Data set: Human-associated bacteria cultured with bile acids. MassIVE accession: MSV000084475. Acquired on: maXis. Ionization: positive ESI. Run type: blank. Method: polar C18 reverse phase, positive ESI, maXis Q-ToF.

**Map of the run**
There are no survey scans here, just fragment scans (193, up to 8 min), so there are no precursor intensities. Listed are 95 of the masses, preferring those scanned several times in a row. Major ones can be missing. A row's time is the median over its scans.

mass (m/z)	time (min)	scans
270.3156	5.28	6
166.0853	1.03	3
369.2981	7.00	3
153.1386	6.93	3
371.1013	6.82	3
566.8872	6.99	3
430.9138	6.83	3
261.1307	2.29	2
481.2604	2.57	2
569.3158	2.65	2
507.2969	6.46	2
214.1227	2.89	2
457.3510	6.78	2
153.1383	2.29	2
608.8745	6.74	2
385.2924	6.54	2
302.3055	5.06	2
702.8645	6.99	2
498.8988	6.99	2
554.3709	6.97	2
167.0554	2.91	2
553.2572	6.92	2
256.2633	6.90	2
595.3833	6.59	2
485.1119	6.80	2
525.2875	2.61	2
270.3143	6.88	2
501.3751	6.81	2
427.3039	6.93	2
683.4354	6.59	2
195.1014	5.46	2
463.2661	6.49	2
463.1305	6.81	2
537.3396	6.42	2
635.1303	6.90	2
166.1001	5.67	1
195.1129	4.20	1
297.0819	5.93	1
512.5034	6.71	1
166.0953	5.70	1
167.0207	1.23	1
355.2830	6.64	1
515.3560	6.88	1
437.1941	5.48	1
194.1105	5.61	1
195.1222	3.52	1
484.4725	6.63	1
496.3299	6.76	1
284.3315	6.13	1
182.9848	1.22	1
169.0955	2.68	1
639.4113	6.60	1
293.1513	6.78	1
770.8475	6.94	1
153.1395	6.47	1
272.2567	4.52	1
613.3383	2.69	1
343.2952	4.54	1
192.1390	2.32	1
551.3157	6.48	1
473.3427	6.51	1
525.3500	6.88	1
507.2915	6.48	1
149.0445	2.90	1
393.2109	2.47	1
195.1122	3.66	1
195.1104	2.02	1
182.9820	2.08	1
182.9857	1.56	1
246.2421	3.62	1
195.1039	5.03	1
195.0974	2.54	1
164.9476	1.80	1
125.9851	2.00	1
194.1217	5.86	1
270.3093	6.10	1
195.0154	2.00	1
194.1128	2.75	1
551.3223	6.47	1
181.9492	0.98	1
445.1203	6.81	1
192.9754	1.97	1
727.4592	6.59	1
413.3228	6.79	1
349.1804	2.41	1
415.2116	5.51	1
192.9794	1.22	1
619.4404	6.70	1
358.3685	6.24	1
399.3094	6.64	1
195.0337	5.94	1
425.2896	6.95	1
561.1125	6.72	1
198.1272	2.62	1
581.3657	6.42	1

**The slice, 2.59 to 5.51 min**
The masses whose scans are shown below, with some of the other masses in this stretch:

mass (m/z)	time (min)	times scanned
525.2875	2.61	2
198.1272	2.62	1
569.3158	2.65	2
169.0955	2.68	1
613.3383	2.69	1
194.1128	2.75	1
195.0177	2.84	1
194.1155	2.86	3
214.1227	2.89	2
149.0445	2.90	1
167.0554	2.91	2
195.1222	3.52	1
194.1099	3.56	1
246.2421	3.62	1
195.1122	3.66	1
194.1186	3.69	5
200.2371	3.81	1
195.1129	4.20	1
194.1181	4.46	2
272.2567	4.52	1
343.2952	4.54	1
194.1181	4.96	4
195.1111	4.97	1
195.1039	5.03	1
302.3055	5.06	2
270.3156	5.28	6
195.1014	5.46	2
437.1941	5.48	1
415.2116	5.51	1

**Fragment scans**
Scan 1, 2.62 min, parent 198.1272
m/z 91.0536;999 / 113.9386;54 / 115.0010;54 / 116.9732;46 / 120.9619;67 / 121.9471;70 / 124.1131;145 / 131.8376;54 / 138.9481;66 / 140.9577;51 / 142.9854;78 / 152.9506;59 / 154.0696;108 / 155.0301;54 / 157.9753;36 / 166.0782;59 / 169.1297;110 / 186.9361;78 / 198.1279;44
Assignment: Best ion formula, uncertain: C14H16N+.
Annotated peaks:
198.1279 C14H16N+ (precursor)
91.0536 C7H7+

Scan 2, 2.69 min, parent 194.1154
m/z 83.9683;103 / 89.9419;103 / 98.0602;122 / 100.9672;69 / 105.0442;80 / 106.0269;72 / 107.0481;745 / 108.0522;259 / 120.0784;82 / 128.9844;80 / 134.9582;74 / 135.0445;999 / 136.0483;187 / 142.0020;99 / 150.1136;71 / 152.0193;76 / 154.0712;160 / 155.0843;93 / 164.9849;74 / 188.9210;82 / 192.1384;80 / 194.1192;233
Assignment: Fragments with one fitting formula: 98.0602 C5H8NO+. Formula: undetermined. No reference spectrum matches.

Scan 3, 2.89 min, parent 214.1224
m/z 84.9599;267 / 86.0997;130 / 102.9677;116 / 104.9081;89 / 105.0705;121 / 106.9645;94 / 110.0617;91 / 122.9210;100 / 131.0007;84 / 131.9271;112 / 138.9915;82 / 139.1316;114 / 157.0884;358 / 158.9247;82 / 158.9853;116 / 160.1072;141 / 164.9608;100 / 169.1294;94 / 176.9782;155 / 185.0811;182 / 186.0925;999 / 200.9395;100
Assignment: Best ion formula, uncertain: C14H16NO+.

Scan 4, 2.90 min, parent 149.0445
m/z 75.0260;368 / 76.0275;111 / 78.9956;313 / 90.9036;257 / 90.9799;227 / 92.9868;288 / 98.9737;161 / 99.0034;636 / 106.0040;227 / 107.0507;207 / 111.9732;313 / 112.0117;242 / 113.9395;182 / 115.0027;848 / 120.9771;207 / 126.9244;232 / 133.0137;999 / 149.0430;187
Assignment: Best ion formula, uncertain: C5H9O5+. Much of the strong signal is not assigned to this ion.

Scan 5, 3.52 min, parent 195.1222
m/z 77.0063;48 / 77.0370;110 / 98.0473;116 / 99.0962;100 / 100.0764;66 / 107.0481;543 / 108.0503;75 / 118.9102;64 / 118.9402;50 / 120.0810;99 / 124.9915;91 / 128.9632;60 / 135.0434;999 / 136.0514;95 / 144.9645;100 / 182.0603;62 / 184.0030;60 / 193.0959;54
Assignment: Best ion formula, uncertain: C11H16NO2+. What was isolated is the M+1 isotope of that ion.

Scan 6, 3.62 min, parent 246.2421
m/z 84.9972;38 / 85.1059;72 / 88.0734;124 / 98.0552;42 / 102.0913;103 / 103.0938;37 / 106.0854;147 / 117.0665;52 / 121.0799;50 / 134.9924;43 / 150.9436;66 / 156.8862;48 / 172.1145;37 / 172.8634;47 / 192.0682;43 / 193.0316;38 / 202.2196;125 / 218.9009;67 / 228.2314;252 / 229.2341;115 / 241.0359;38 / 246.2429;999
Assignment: Best ion formula, uncertain: C14H32NO2+.

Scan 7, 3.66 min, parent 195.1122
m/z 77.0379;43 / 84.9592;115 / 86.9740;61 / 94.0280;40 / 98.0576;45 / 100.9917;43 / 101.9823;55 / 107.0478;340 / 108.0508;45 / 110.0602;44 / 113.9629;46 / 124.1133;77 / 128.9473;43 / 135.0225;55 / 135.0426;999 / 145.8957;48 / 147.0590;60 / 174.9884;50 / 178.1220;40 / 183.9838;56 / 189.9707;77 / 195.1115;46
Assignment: Ion formula C10H15N2O2+; adduct and structure open. A better scan would help confirm this.

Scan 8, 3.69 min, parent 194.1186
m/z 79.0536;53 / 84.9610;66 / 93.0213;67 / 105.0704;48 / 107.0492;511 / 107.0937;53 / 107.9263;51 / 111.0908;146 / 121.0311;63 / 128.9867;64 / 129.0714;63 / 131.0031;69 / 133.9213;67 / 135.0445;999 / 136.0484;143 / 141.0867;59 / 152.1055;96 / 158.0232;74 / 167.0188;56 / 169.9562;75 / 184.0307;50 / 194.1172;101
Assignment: Ion formula C11H16NO2+; adduct and structure open. A better scan would help confirm this.
Annotated peaks:
194.1172 C11H16NO2+ (precursor)
135.0445 C8H7O2+ loss of C3H9N
107.0492 C7H7O+ loss of C4H9NO
105.0704 C8H9+ loss of C3H7NO2
79.0536 C6H7+

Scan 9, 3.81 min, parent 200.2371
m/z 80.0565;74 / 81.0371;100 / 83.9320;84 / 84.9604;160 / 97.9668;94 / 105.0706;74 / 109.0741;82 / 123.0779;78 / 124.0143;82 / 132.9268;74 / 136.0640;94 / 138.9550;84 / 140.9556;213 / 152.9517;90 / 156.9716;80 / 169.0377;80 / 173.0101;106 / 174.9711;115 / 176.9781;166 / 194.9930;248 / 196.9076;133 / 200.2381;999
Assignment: Best ion formula, uncertain: C13H30N+. Much of the strong signal is not assigned to this ion.

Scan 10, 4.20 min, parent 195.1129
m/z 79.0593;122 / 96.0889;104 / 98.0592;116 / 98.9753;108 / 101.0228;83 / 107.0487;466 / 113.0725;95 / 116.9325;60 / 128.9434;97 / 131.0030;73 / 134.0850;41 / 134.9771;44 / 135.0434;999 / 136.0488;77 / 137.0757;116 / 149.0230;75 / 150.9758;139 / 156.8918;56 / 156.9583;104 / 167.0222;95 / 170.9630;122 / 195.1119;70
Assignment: C10H15N2O2+; most likely C10H14N2O2 as [M+H]+. No structure assigned.
Ranked candidates:
0.06 2-(aminomethyl)-5-hydroxy-N,N-dimethylbenzamide, CN(C)C(=O)c1cc(O)ccc1CN as [M+H]+
0.04 4-[(2-aminoethylamino)methyl]benzoic acid, NCCNCc1ccc(C(=O)O)cc1 as [M+H]+
0.04 O=C(c1ccc(CO)cc1)N1CC1 as [M+NH4]+ (in silico)
0.86 none of these
Annotated peaks:
195.1119 C10H15N2O2+ (precursor)
135.0434 C8H7O2+ loss of C2H8N2
107.0487 C7H7O+ loss of C3H8N2O
98.0592 C5H8NO+ loss of C5H7NO

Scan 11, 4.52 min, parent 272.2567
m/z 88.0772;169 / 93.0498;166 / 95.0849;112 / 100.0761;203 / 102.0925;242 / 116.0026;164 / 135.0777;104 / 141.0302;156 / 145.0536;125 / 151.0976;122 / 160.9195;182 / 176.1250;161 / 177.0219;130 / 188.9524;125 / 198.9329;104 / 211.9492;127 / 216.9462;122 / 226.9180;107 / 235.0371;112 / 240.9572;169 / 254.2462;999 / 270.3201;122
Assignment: Ion formula C16H34NO2+; adduct and structure open. A better scan would help confirm this. Much of the strong signal is not assigned to this ion.

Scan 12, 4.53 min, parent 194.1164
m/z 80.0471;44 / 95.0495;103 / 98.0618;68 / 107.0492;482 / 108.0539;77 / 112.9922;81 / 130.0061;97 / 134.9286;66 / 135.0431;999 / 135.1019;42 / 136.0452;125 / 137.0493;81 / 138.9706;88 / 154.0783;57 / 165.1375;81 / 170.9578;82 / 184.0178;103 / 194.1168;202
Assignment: Best ion formula, uncertain: C11H16NO2+. A better scan would help confirm this.
Ranked candidates for C11H16NO2 [M]+:
0.10 (4-carboxyphenyl)methyl-trimethylazanium, C[N+](C)(C)Cc1ccc(C(=O)O)cc1
0.90 none of these
Annotated peaks:
194.1168 C11H16NO2+ (precursor)
135.0431 C8H7O2+ loss of C3H9N
107.0492 C7H7O+ loss of C4H9NO
95.0495 C6H7O+ loss of C5H9NO

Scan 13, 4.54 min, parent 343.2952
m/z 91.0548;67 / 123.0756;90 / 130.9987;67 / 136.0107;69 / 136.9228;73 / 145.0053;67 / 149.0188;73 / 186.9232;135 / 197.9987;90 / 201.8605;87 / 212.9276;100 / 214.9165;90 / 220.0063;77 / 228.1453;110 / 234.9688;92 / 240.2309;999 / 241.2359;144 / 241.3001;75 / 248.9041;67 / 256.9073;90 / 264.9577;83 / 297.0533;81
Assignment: Best ion formula, uncertain: C19H39N2O3+.
Annotated peaks:
240.2309 C15H30NO+
123.0756 C3H11N2O3+
91.0548 C7H7+

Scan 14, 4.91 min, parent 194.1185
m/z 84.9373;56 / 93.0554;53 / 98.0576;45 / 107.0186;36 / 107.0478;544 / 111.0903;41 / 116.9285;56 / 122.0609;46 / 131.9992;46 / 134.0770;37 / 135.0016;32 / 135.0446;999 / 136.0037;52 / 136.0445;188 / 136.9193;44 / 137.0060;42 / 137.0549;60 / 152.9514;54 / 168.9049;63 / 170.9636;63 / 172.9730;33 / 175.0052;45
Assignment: Ion formula C11H16NO2+; adduct and structure open. A better scan would help confirm this.
Ranked candidates:
0.11 (4-carboxyphenyl)methyl-trimethylazanium, C[N+](C)(C)Cc1ccc(C(=O)O)cc1 as [M]+
0.03 2-phenyl-2-(trimethylazaniumyl)acetate, C[N+](C)(C)C(C(=O)[O-])c1ccccc1 as [M+H]+
0.03 C[N+](C)(C)CC(=O)c1ccc(O)cc1 as [M]+ (in silico)
0.83 none of these
Annotated peaks:
135.0446 C8H7O2+ loss of C3H9N
122.0609 C7H8NO+ loss of C4H8O

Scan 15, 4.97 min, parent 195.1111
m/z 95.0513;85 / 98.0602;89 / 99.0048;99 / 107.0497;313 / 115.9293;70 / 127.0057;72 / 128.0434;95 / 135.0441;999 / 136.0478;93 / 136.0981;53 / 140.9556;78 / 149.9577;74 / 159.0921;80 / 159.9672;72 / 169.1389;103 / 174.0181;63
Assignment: Fragments with one fitting formula: 98.0602 C5H8NO+. Formula: undetermined. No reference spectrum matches.

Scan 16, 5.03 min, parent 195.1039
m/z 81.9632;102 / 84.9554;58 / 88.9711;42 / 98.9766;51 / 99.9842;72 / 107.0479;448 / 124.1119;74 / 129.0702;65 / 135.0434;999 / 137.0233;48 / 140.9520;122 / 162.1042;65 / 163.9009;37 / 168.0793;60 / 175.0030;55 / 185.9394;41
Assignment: Fragments with one fitting formula: 129.0702 C10H9+. Formula: undetermined. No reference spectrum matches.

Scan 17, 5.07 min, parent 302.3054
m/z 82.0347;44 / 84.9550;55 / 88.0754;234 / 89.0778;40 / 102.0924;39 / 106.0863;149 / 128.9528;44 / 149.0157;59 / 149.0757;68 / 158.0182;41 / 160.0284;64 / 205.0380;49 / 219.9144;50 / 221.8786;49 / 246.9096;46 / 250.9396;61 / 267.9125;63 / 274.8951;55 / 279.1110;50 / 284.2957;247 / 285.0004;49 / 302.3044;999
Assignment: Ion formula C18H40NO2+; adduct and structure open.

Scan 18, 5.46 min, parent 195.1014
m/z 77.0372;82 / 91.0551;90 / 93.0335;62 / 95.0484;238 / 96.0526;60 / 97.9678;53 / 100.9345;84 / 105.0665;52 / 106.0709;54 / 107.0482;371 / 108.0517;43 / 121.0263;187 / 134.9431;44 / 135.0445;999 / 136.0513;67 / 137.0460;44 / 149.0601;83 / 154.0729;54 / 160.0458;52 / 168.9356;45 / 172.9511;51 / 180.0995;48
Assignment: C11H15O3+; most likely C11H14O3 as [M+H]+. No structure assigned. A better scan would help confirm this.
Annotated peaks:
149.0601 C9H9O2+ loss of C2H6O
135.0445 C8H7O2+ loss of C3H8O
107.0482 C7H7O+ loss of C4H8O2
95.0484 C6H7O+
93.0335 C6H5O+
91.0551 C7H7+

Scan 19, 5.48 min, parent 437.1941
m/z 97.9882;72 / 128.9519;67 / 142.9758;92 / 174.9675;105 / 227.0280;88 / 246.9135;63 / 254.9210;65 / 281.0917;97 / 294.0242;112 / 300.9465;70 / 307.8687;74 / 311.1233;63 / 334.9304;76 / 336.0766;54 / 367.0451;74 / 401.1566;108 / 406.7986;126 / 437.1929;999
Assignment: Best ion formula, uncertain: C24H30NaO6+. A better scan would help confirm this.

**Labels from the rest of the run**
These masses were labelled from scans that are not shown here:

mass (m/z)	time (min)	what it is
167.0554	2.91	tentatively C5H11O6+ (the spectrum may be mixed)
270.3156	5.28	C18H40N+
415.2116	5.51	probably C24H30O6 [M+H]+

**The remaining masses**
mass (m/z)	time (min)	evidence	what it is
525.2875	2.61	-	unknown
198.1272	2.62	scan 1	tentatively C14H16N+
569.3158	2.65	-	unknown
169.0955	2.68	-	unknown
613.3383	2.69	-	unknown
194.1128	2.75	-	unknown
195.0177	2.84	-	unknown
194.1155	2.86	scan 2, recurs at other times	unknown (perhaps background, or a peak's tail)
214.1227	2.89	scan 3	tentatively C14H16NO+
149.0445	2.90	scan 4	tentatively C5H9O5+ (the spectrum may be mixed)
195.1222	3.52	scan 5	perhaps an isotope peak of C11H16NO2+
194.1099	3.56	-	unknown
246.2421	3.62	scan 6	tentatively C14H32NO2+
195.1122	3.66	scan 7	probably C10H15N2O2+
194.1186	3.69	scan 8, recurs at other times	probably C11H16NO2+ (perhaps background, or a peak's tail)
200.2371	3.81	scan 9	tentatively C13H30N+ (the spectrum may be mixed)
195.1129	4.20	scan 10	probably C10H14N2O2 [M+H]+
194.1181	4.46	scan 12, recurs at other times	tentatively C11H16NO2+ (perhaps background, or a peak's tail)
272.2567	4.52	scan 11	probably C16H34NO2+ (the spectrum may be mixed)
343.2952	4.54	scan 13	tentatively C19H39N2O3+
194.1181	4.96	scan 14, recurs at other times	probably C11H16NO2+ (perhaps background, or a peak's tail)
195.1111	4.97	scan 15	unknown
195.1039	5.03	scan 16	unknown
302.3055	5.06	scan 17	probably C18H40NO2+
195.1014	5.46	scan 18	probably C11H14O3 [M+H]+
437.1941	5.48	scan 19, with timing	probably [M+Na]+ of the molecule that gives 415.2116 (C24H30O6)

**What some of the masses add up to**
- At 5.51 min, 2 masses probably come from one molecule, C24H30O6: 415.2116 [M+H]+ and 437.1941 [M+Na]+.